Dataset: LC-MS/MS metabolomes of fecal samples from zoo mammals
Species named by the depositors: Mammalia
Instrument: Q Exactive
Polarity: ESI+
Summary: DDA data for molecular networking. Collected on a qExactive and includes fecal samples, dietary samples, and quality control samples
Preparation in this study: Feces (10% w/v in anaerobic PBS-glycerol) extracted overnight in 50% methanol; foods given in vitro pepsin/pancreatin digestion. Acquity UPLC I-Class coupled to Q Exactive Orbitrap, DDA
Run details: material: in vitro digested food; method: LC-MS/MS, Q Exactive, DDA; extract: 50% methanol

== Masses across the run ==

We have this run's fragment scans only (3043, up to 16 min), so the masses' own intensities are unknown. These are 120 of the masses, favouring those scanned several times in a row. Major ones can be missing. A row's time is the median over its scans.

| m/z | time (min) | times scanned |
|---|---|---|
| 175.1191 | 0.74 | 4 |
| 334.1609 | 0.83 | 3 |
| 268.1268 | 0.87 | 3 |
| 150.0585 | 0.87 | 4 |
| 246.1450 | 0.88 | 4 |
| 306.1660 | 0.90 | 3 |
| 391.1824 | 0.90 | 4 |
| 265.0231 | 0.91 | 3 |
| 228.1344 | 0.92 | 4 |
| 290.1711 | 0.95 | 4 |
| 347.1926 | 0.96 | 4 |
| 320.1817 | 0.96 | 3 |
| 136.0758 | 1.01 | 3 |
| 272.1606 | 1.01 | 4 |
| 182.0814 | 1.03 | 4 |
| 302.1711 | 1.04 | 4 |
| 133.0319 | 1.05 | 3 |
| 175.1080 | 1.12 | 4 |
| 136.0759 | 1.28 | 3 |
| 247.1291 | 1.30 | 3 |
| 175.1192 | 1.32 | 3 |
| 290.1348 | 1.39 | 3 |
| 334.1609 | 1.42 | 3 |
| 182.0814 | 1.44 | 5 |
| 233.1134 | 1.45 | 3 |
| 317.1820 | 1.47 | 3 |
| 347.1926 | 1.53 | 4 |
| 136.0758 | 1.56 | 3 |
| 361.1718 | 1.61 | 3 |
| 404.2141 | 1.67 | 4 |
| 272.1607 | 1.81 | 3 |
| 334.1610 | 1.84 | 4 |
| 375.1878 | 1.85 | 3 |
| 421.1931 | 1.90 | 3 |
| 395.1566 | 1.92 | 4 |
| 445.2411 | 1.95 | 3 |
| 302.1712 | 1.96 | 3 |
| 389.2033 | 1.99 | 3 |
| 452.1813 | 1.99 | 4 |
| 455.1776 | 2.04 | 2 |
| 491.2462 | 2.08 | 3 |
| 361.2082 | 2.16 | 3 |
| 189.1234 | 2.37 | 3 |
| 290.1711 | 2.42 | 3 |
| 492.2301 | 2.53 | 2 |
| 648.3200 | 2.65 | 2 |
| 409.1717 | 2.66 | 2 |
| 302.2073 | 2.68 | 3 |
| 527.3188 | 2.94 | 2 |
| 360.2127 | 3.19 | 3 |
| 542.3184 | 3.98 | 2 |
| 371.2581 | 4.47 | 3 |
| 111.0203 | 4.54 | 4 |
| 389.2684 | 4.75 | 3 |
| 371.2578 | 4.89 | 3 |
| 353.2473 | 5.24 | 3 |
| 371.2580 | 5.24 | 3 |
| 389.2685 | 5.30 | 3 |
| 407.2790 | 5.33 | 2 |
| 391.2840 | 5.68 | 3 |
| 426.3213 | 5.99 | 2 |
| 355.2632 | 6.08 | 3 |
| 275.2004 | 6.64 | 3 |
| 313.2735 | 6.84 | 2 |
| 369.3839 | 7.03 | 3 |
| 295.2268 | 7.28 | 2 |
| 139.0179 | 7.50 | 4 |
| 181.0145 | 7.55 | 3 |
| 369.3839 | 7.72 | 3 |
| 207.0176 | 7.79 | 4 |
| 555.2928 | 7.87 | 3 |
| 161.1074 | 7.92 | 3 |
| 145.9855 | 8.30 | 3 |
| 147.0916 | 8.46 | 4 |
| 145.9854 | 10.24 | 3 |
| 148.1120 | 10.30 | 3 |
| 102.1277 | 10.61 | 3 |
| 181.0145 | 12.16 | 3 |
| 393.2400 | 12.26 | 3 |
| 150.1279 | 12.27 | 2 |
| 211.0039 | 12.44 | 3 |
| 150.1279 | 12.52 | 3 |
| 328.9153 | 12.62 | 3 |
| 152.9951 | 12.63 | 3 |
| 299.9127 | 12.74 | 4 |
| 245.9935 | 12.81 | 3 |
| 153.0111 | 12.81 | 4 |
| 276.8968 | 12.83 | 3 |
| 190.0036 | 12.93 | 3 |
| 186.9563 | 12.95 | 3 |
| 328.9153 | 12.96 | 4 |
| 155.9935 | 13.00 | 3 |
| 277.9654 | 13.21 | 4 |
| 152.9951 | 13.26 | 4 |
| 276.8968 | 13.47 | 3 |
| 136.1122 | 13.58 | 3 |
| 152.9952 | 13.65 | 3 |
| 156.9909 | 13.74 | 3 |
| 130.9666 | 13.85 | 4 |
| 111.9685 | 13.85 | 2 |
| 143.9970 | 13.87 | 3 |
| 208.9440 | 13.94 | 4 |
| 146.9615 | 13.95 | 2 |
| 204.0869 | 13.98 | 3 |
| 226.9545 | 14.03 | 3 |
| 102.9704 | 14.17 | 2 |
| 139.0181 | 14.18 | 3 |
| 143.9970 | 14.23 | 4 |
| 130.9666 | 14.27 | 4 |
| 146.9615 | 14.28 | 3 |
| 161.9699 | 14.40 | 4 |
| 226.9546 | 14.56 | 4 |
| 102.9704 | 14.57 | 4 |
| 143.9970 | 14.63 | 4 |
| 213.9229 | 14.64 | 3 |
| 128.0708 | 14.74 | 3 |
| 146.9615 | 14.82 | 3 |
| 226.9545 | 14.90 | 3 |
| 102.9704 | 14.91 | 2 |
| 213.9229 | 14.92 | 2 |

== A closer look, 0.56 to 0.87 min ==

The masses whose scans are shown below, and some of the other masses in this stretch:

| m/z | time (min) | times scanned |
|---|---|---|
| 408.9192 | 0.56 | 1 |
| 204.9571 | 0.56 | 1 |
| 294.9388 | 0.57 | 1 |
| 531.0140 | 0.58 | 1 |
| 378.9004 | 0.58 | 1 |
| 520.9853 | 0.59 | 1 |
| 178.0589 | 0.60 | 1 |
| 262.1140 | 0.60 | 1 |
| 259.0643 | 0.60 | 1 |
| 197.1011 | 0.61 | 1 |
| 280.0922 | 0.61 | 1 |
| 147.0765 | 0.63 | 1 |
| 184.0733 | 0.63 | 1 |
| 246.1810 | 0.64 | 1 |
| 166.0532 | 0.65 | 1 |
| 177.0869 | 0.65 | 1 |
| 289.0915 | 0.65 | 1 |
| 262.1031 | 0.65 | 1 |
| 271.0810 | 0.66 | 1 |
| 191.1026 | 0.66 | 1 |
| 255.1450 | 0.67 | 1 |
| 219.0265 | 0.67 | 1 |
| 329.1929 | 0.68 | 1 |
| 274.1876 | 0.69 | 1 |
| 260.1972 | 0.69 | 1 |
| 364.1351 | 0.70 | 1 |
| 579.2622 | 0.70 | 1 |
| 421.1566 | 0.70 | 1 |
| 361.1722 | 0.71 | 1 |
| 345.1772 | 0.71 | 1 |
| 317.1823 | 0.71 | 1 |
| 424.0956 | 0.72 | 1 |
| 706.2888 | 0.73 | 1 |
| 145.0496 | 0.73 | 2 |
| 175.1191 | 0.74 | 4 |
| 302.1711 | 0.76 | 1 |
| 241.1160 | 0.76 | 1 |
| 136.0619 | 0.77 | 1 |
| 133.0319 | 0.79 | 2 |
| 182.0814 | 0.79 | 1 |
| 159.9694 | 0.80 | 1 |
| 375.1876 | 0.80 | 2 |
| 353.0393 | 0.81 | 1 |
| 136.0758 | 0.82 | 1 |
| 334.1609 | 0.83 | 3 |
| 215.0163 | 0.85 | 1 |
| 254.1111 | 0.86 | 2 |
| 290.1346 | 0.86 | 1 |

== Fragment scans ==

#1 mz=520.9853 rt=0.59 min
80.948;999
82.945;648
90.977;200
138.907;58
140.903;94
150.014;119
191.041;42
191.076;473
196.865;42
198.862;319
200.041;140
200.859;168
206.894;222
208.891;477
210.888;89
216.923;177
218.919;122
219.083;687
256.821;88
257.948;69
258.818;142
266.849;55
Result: Reads as inorganic or metal-containing ion.

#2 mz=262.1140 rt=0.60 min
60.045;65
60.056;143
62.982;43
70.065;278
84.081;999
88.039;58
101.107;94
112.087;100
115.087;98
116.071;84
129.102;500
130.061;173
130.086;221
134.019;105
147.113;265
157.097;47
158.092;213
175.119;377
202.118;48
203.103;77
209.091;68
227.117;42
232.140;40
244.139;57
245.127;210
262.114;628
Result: Small ions: 158.092 C6H12N3O2+, 60.045 C2H6NO+.

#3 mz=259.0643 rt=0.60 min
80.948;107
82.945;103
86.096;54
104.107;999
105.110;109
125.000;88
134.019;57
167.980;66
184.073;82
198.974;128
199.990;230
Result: Losses from the precursor: C3H9N to 199.990.

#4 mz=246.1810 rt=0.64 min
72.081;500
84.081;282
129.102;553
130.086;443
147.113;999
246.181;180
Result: Tentatively Valyllysine, CC(C)C(N)C(=O)NC(CCCCN)C(=O)O or a related isomer (C11H23N3O3, [M+H]+). Class: Carboxylic acids and derivatives.
Assigned peaks: 72.081 C4H10N+; 84.081 C5H10N+; 129.102 C6H13N2O+; 130.086 C6H12NO2+; 147.113 C6H15N2O2+ (loss of C5H9NO); 246.181 C11H24N3O3+ precursor

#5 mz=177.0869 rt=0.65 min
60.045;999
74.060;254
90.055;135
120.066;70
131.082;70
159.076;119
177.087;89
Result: Tentatively H-ser-ala-oh, CC(NC(=O)C(N)CO)C(=O)O or a related isomer (C6H12N2O4, [M+H]+). Class: Carboxylic acids and derivatives.
Assigned peaks: 60.045 C2H6NO+; 74.060 C3H8NO+; 90.055 C3H8NO2+ (loss of C3H5NO2); 120.066 C4H10NO3+ (loss of C2H3NO); 131.082 C5H11N2O2+ (loss of CH2O2); 159.076 C6H11N2O3+ (loss of H2O); 177.087 C6H13N2O4+ precursor

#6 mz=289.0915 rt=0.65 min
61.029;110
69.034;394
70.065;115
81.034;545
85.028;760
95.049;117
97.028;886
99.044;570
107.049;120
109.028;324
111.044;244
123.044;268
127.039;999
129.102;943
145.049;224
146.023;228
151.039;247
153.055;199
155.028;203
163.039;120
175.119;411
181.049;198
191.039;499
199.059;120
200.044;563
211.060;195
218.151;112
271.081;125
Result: Losses from the precursor: H2O to 271.081, C6H10O5 to 127.039, C6H12O6 to 109.028. Small ions: 153.055 C8H9O3+, 145.049 C6H9O4+, 127.039 C6H7O3+, 123.044 C7H7O2+, 111.044 C6H7O2+, 109.028 C6H5O2+, 107.049 C7H7O+, 99.044 C5H7O2+, 97.028 C5H5O2+, 95.049 C6H7O+, 85.028 C4H5O2+, 81.034 C5H5O+, 70.065 C4H8N+, 69.034 C4H5O+, 61.029 C2H5O2+.

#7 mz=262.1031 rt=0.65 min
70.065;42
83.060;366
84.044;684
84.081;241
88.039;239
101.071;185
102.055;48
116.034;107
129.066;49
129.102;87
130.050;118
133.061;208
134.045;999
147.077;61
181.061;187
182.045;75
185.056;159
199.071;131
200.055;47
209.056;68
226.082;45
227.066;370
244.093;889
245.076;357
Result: Tentatively Gln-Asp, NC(=O)CCC(N)C(=O)NC(CC(=O)O)C(=O)O or a related isomer (C9H15N3O6, [M+H]+). Class: Carboxylic acids and derivatives.
Assigned peaks: 70.065 C4H8N+; 83.060 C4H7N2+; 84.044 C4H6NO+; 84.081 C5H10N+; 88.039 C3H6NO2+; 101.071 C4H9N2O+; 102.055 C4H8NO2+; 116.034 C4H6NO3+; 129.066 C5H9N2O2+; 129.102 C6H13N2O+; 130.050 C5H8NO3+; 133.061 C4H9N2O3+; 134.045 C4H8NO4+; 147.077 C5H11N2O3+; 181.061 C8H9N2O3+; 182.045 C8H8NO4+; 185.056 C7H9N2O4+ (loss of C2H7NO2); 199.071 C8H11N2O4+ (loss of CH5NO2); 200.055 C8H10NO5+ (loss of CH6N2O); 209.056 C9H9N2O4+ (loss of 2 H2O + NH3); 226.082 C9H12N3O4+ (loss of 2 H2O); 227.066 C9H11N2O5+ (loss of H2O + NH3); 244.093 C9H14N3O5+ (loss of H2O); 245.076 C9H13N2O6+ (loss of NH3)

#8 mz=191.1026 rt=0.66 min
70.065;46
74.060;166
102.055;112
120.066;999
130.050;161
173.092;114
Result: Tentatively alanyl-threonine, CC(N)C(=O)NC(C(=O)O)C(C)O or a related isomer (C7H14N2O4, [M+H]+). Class: Carboxylic acids and derivatives.
Assigned peaks: 70.065 C4H8N+; 74.060 C3H8NO+; 102.055 C4H8NO2+ (loss of C3H7NO2); 120.066 C4H10NO3+ (loss of C3H5NO); 130.050 C5H8NO3+ (loss of C2H7NO); 173.092 C7H13N2O3+ (loss of H2O)

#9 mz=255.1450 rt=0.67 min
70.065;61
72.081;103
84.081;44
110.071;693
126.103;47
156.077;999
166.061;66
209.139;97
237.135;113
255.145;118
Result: Likely valylhistidine, CC(C)C(N)C(=O)NC(Cc1cnc[nH]1)C(=O)O or a close isomer (C11H18N4O3, [M+H]+). Class: Carboxylic acids and derivatives.
Assigned peaks: 70.065 C4H8N+; 72.081 C4H10N+; 84.081 C5H10N+; 110.071 C5H8N3+; 126.103 C6H12N3+; 156.077 C6H10N3O2+ (loss of C5H9NO); 166.061 C7H8N3O2+ (loss of C4H11NO); 209.139 C10H17N4O+ (loss of CH2O2); 237.135 C11H17N4O2+ (loss of H2O); 255.145 C11H19N4O3+ precursor

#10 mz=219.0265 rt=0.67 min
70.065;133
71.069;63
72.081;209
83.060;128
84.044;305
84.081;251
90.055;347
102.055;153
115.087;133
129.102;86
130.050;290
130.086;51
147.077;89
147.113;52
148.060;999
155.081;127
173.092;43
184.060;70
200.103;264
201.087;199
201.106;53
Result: Small ions: 130.050 C5H8NO3+, 102.055 C4H8NO2+, 90.055 C3H8NO2+, 84.044 C4H6NO+, 83.060 C4H7N2+, 70.065 C4H8N+. Often a marker: 84.044 (glutamate or glutamine fragment); isomers are possible.

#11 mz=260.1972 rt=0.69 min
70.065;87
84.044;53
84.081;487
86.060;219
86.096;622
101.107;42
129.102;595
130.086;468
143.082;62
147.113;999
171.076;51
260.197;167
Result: C12H26N3O3+; most likely C12H25N3O3 as [M+H]+. No structure assigned. Class: Carboxylic acids and derivatives.
Assigned peaks: 70.065 C4H8N+; 84.044 C4H6NO+; 84.081 C5H10N+; 86.060 C4H8NO+; 86.096 C5H12N+; 101.107 C5H13N2+; 129.102 C6H13N2O+; 130.086 C6H12NO2+; 143.082 C6H11N2O2+; 147.113 C6H15N2O2+; 260.197 C12H26N3O3+ precursor
Candidates for C12H25N3O3 [M+H]+, with the chance of each: isoleucyl-lysine, CCC(C)C(N)C(=O)NC(CCCCN)C(=O)O 20%; leucyllysine, CC(C)CC(N)C(=O)NC(CCCCN)C(=O)O 12%; something else 68%

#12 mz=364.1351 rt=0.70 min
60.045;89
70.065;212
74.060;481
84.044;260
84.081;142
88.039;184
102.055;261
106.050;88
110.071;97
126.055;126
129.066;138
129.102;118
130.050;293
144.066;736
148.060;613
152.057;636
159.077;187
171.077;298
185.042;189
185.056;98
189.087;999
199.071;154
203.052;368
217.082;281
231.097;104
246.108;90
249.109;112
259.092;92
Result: Tentatively Asp-Thr-Glu, CC(O)C(NC(=O)C(N)CC(=O)O)C(=O)NC(CCC(=O)O)C(=O)O or a related isomer (C13H21N3O9, [M+H]+).
Assigned peaks: 60.045 C2H6NO+; 70.065 C4H8N+; 74.060 C3H8NO+; 84.044 C4H6NO+; 84.081 C5H10N+; 88.039 C3H6NO2+; 102.055 C4H8NO2+; 106.050 C3H8NO3+; 110.071 C5H8N3+; 126.055 C6H8NO2+; 129.066 C5H9N2O2+; 129.102 C6H13N2O+; 130.050 C5H8NO3+; 144.066 C6H10NO3+; 148.060 C5H10NO4+; 159.077 C6H11N2O3+; 171.077 C7H11N2O3+; 185.056 C7H9N2O4+; 189.087 C7H13N2O4+; 199.071 C8H11N2O4+; 217.082 C8H13N2O5+; 231.097 C9H15N2O5+; 246.108 C9H16N3O5+; 249.109 C9H17N2O6+; 259.092 C10H15N2O6+
Candidates for C13H21N3O9 [M+H]+, with the chance of each: Asp-Thr-Glu, CC(O)C(NC(=O)C(N)CC(=O)O)C(=O)NC(CCC(=O)O)C(=O)O 19%; Ser-Glu-Glu, NC(CO)C(=O)NC(CCC(=O)O)C(=O)NC(CCC(=O)O)C(=O)O 5%; something else 76%

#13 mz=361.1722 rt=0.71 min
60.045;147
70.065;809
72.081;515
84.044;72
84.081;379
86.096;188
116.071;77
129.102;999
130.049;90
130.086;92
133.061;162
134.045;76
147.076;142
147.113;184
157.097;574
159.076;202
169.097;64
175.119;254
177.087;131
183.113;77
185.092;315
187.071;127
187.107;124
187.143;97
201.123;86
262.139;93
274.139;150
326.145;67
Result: C14H25N4O7+; most likely C14H24N4O7 as [M+H]+. No structure assigned. Class: Polypeptides.
Assigned peaks: 60.045 C2H6NO+; 70.065 C4H8N+; 72.081 C4H10N+; 84.044 C4H6NO+; 84.081 C5H10N+; 86.096 C5H12N+; 116.071 C5H10NO2+; 129.102 C6H13N2O+; 130.049 C5H8NO3+; 130.086 C6H12NO2+; 133.061 C4H9N2O3+; 134.045 C4H8NO4+; 147.076 C5H11N2O3+; 147.113 C6H15N2O2+; 157.097 C7H13N2O2+; 159.076 C6H11N2O3+; 169.097 C8H13N2O2+; 175.119 C6H15N4O2+; 177.087 C6H13N2O4+; 183.113 C9H15N2O2+; 185.092 C8H13N2O3+; 187.071 C7H11N2O4+; 187.107 C8H15N2O3+; 187.143 C9H19N2O2+; 201.123 C9H17N2O3+; 262.139 C10H20N3O5+ (loss of C4H5NO2); 274.139 C11H20N3O5+ (loss of C3H5NO2)

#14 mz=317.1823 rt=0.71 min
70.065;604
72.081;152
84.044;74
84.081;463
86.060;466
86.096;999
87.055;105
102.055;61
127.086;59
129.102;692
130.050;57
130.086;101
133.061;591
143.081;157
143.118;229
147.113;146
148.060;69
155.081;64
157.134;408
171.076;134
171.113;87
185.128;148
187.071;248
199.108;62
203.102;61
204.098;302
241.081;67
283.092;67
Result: Tentatively Ile-Ala-Asn, CCC(C)C(N)C(=O)NC(C)C(=O)NC(CC(N)=O)C(=O)O or a related isomer (C13H24N4O5, [M+H]+). Class: Polypeptides.
Assigned peaks: 70.065 C4H8N+; 72.081 C4H10N+; 84.044 C4H6NO+; 84.081 C5H10N+; 86.060 C4H8NO+; 86.096 C5H12N+; 87.055 C3H7N2O+; 102.055 C4H8NO2+; 127.086 C6H11N2O+; 129.102 C6H13N2O+; 130.050 C5H8NO3+; 130.086 C6H12NO2+; 133.061 C4H9N2O3+; 143.081 C6H11N2O2+; 143.118 C7H15N2O+; 147.113 C6H15N2O2+; 148.060 C5H10NO4+; 155.081 C7H11N2O2+; 157.134 C8H17N2O+; 171.076 C7H11N2O3+; 171.113 C8H15N2O2+; 185.128 C9H17N2O2+; 187.071 C7H11N2O4+; 199.108 C9H15N2O3+; 203.102 C8H15N2O4+; 204.098 C7H14N3O4+
Candidates for C13H24N4O5 [M+H]+, with the chance of each: Ile-Ala-Asn, CCC(C)C(N)C(=O)NC(C)C(=O)NC(CC(N)=O)C(=O)O 41%; something else 59%

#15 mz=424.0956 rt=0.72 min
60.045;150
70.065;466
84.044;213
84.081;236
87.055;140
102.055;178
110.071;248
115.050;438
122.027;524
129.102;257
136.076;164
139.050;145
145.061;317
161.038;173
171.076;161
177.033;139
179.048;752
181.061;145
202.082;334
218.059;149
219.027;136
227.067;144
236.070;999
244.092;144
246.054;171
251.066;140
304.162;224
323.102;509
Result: Small ions: 171.076 C7H11N2O3+, 145.061 C5H9N2O3+, 139.050 C6H7N2O2+, 136.076 C8H10NO+, 129.102 C6H13N2O+, 115.050 C4H7N2O2+, 110.071 C5H8N3+, 102.055 C4H8NO2+, 87.055 C3H7N2O+, 84.081 C5H10N+, 84.044 C4H6NO+, 70.065 C4H8N+, 60.045 C2H6NO+. Often a marker: 136.076 (tyrosine immonium), 110.071 (histidine immonium), 84.081 (lysine or pipecolate immonium); isomers are possible. Formula candidates: C21H18N3O5S+, score 0.21.

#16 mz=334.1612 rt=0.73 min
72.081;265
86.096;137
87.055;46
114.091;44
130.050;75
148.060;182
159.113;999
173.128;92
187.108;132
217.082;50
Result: Tentatively Ser-Val-Glu, CC(C)C(NC(=O)C(N)CO)C(=O)NC(CCC(=O)O)C(=O)O or a related isomer (C13H23N3O7, [M+H]+). Class: Polypeptides.
Assigned peaks: 72.081 C4H10N+; 86.096 C5H12N+; 87.055 C3H7N2O+; 114.091 C6H12NO+; 130.050 C5H8NO3+; 148.060 C5H10NO4+; 159.113 C7H15N2O2+; 173.128 C8H17N2O2+; 187.108 C8H15N2O3+; 217.082 C8H13N2O5+

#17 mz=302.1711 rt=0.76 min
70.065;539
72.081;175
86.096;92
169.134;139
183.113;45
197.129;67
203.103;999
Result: Tentatively Val-Pro-Ser, CC(C)C(N)C(=O)N1CCCC1C(=O)NC(CO)C(=O)O or a related isomer (C13H23N3O5, [M+H]+). Class: Polypeptides.
Assigned peaks: 70.065 C4H8N+; 72.081 C4H10N+; 86.096 C5H12N+; 169.134 C9H17N2O+; 183.113 C9H15N2O2+; 197.129 C10H17N2O2+; 203.103 C8H15N2O4+ (loss of C5H9NO)

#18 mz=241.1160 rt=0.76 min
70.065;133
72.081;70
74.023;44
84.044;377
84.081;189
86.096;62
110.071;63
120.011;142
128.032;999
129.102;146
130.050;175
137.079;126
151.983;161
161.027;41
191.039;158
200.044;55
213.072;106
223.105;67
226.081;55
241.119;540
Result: Small ions: 130.050 C5H8NO3+, 129.102 C6H13N2O+, 110.071 C5H8N3+, 86.096 C5H12N+, 84.081 C5H10N+, 84.044 C4H6NO+, 72.081 C4H10N+, 70.065 C4H8N+. Often a marker: 84.081 (lysine or pipecolate immonium), 84.044 (glutamate or glutamine fragment); isomers are possible. Formula candidates: C9H18N2NaO4+, score 0.11.

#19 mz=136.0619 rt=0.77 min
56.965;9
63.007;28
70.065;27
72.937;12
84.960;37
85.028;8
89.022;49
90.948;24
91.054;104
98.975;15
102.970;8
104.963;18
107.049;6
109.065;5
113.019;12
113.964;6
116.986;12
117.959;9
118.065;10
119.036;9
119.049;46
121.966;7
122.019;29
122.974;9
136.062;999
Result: Ion formula probably C5H6N5+.

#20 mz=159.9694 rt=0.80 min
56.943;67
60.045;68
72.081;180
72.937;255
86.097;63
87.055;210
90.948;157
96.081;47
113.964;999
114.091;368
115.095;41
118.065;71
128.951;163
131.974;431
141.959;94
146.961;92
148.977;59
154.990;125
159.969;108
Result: Reads as inorganic or metal-containing ion.

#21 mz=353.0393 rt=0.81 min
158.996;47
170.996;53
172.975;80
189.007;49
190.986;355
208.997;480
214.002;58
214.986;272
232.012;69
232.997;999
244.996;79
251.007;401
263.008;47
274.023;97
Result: Reads as metal adduct ion.

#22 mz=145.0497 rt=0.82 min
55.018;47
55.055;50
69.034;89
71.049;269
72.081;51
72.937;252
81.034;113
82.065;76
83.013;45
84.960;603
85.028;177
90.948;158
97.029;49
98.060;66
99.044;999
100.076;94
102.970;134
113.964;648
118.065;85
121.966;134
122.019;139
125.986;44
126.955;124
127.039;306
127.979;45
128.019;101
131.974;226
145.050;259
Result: The ion is C6H9O4+. Some main peaks are unassigned, so the spectrum may be mixed.

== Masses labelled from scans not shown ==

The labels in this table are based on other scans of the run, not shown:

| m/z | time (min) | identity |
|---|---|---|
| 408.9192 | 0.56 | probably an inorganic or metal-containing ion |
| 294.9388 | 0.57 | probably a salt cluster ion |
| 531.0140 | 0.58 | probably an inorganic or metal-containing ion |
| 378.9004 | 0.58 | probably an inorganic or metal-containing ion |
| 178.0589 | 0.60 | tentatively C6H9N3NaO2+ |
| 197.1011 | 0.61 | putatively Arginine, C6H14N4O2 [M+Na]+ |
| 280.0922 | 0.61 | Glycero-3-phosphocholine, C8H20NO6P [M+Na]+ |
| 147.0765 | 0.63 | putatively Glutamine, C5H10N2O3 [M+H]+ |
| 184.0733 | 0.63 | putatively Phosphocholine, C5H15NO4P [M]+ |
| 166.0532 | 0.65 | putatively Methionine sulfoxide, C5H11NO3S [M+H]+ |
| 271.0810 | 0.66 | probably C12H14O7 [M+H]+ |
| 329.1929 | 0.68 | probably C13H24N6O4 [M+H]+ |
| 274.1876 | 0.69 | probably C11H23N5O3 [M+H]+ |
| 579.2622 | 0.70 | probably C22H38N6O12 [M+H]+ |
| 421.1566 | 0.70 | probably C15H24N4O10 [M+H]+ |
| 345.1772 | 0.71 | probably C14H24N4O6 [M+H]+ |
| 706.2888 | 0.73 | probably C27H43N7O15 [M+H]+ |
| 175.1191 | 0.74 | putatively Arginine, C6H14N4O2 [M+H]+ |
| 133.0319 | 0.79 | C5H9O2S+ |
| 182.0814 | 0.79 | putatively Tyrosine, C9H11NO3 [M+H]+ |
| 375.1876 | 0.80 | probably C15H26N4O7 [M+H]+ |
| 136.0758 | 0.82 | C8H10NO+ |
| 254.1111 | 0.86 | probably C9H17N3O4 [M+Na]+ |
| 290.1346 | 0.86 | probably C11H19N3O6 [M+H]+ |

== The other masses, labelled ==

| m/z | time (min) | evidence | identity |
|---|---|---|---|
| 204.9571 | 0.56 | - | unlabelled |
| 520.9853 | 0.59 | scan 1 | probably an inorganic or metal-containing ion |
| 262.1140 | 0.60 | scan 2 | unlabelled |
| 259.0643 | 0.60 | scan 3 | unlabelled |
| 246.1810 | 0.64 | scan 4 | tentatively Valyllysine or an isomer, C11H23N3O3 [M+H]+ |
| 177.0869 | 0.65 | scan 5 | tentatively H-ser-ala-oh or an isomer, C6H12N2O4 [M+H]+ |
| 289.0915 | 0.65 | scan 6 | unlabelled |
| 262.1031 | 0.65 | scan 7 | tentatively Gln-Asp or an isomer, C9H15N3O6 [M+H]+ |
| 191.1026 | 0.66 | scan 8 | tentatively alanyl-threonine or an isomer, C7H14N2O4 [M+H]+ |
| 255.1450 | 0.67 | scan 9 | likely valylhistidine or an isomer, C11H18N4O3 [M+H]+ |
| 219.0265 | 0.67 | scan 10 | unlabelled |
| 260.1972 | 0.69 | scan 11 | probably C12H25N3O3 [M+H]+ |
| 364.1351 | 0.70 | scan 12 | tentatively Asp-Thr-Glu or an isomer, C13H21N3O9 [M+H]+ |
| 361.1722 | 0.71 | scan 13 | probably C14H24N4O7 [M+H]+ |
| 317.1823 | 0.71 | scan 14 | tentatively Ile-Ala-Asn or an isomer, C13H24N4O5 [M+H]+ |
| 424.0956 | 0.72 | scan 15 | unlabelled |
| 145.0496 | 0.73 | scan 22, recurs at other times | probably C6H9O4+ (the spectrum may be mixed) (perhaps background, or a peak's tail) |
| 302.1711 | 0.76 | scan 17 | tentatively Val-Pro-Ser or an isomer, C13H23N3O5 [M+H]+ |
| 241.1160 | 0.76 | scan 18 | unlabelled |
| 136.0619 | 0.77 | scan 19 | tentatively C5H6N5+ |
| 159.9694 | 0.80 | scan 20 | probably an inorganic or metal-containing ion |
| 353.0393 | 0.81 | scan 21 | probably a metal adduct ion |
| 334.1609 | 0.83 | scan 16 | tentatively Ser-Val-Glu or an isomer, C13H23N3O7 [M+H]+ |
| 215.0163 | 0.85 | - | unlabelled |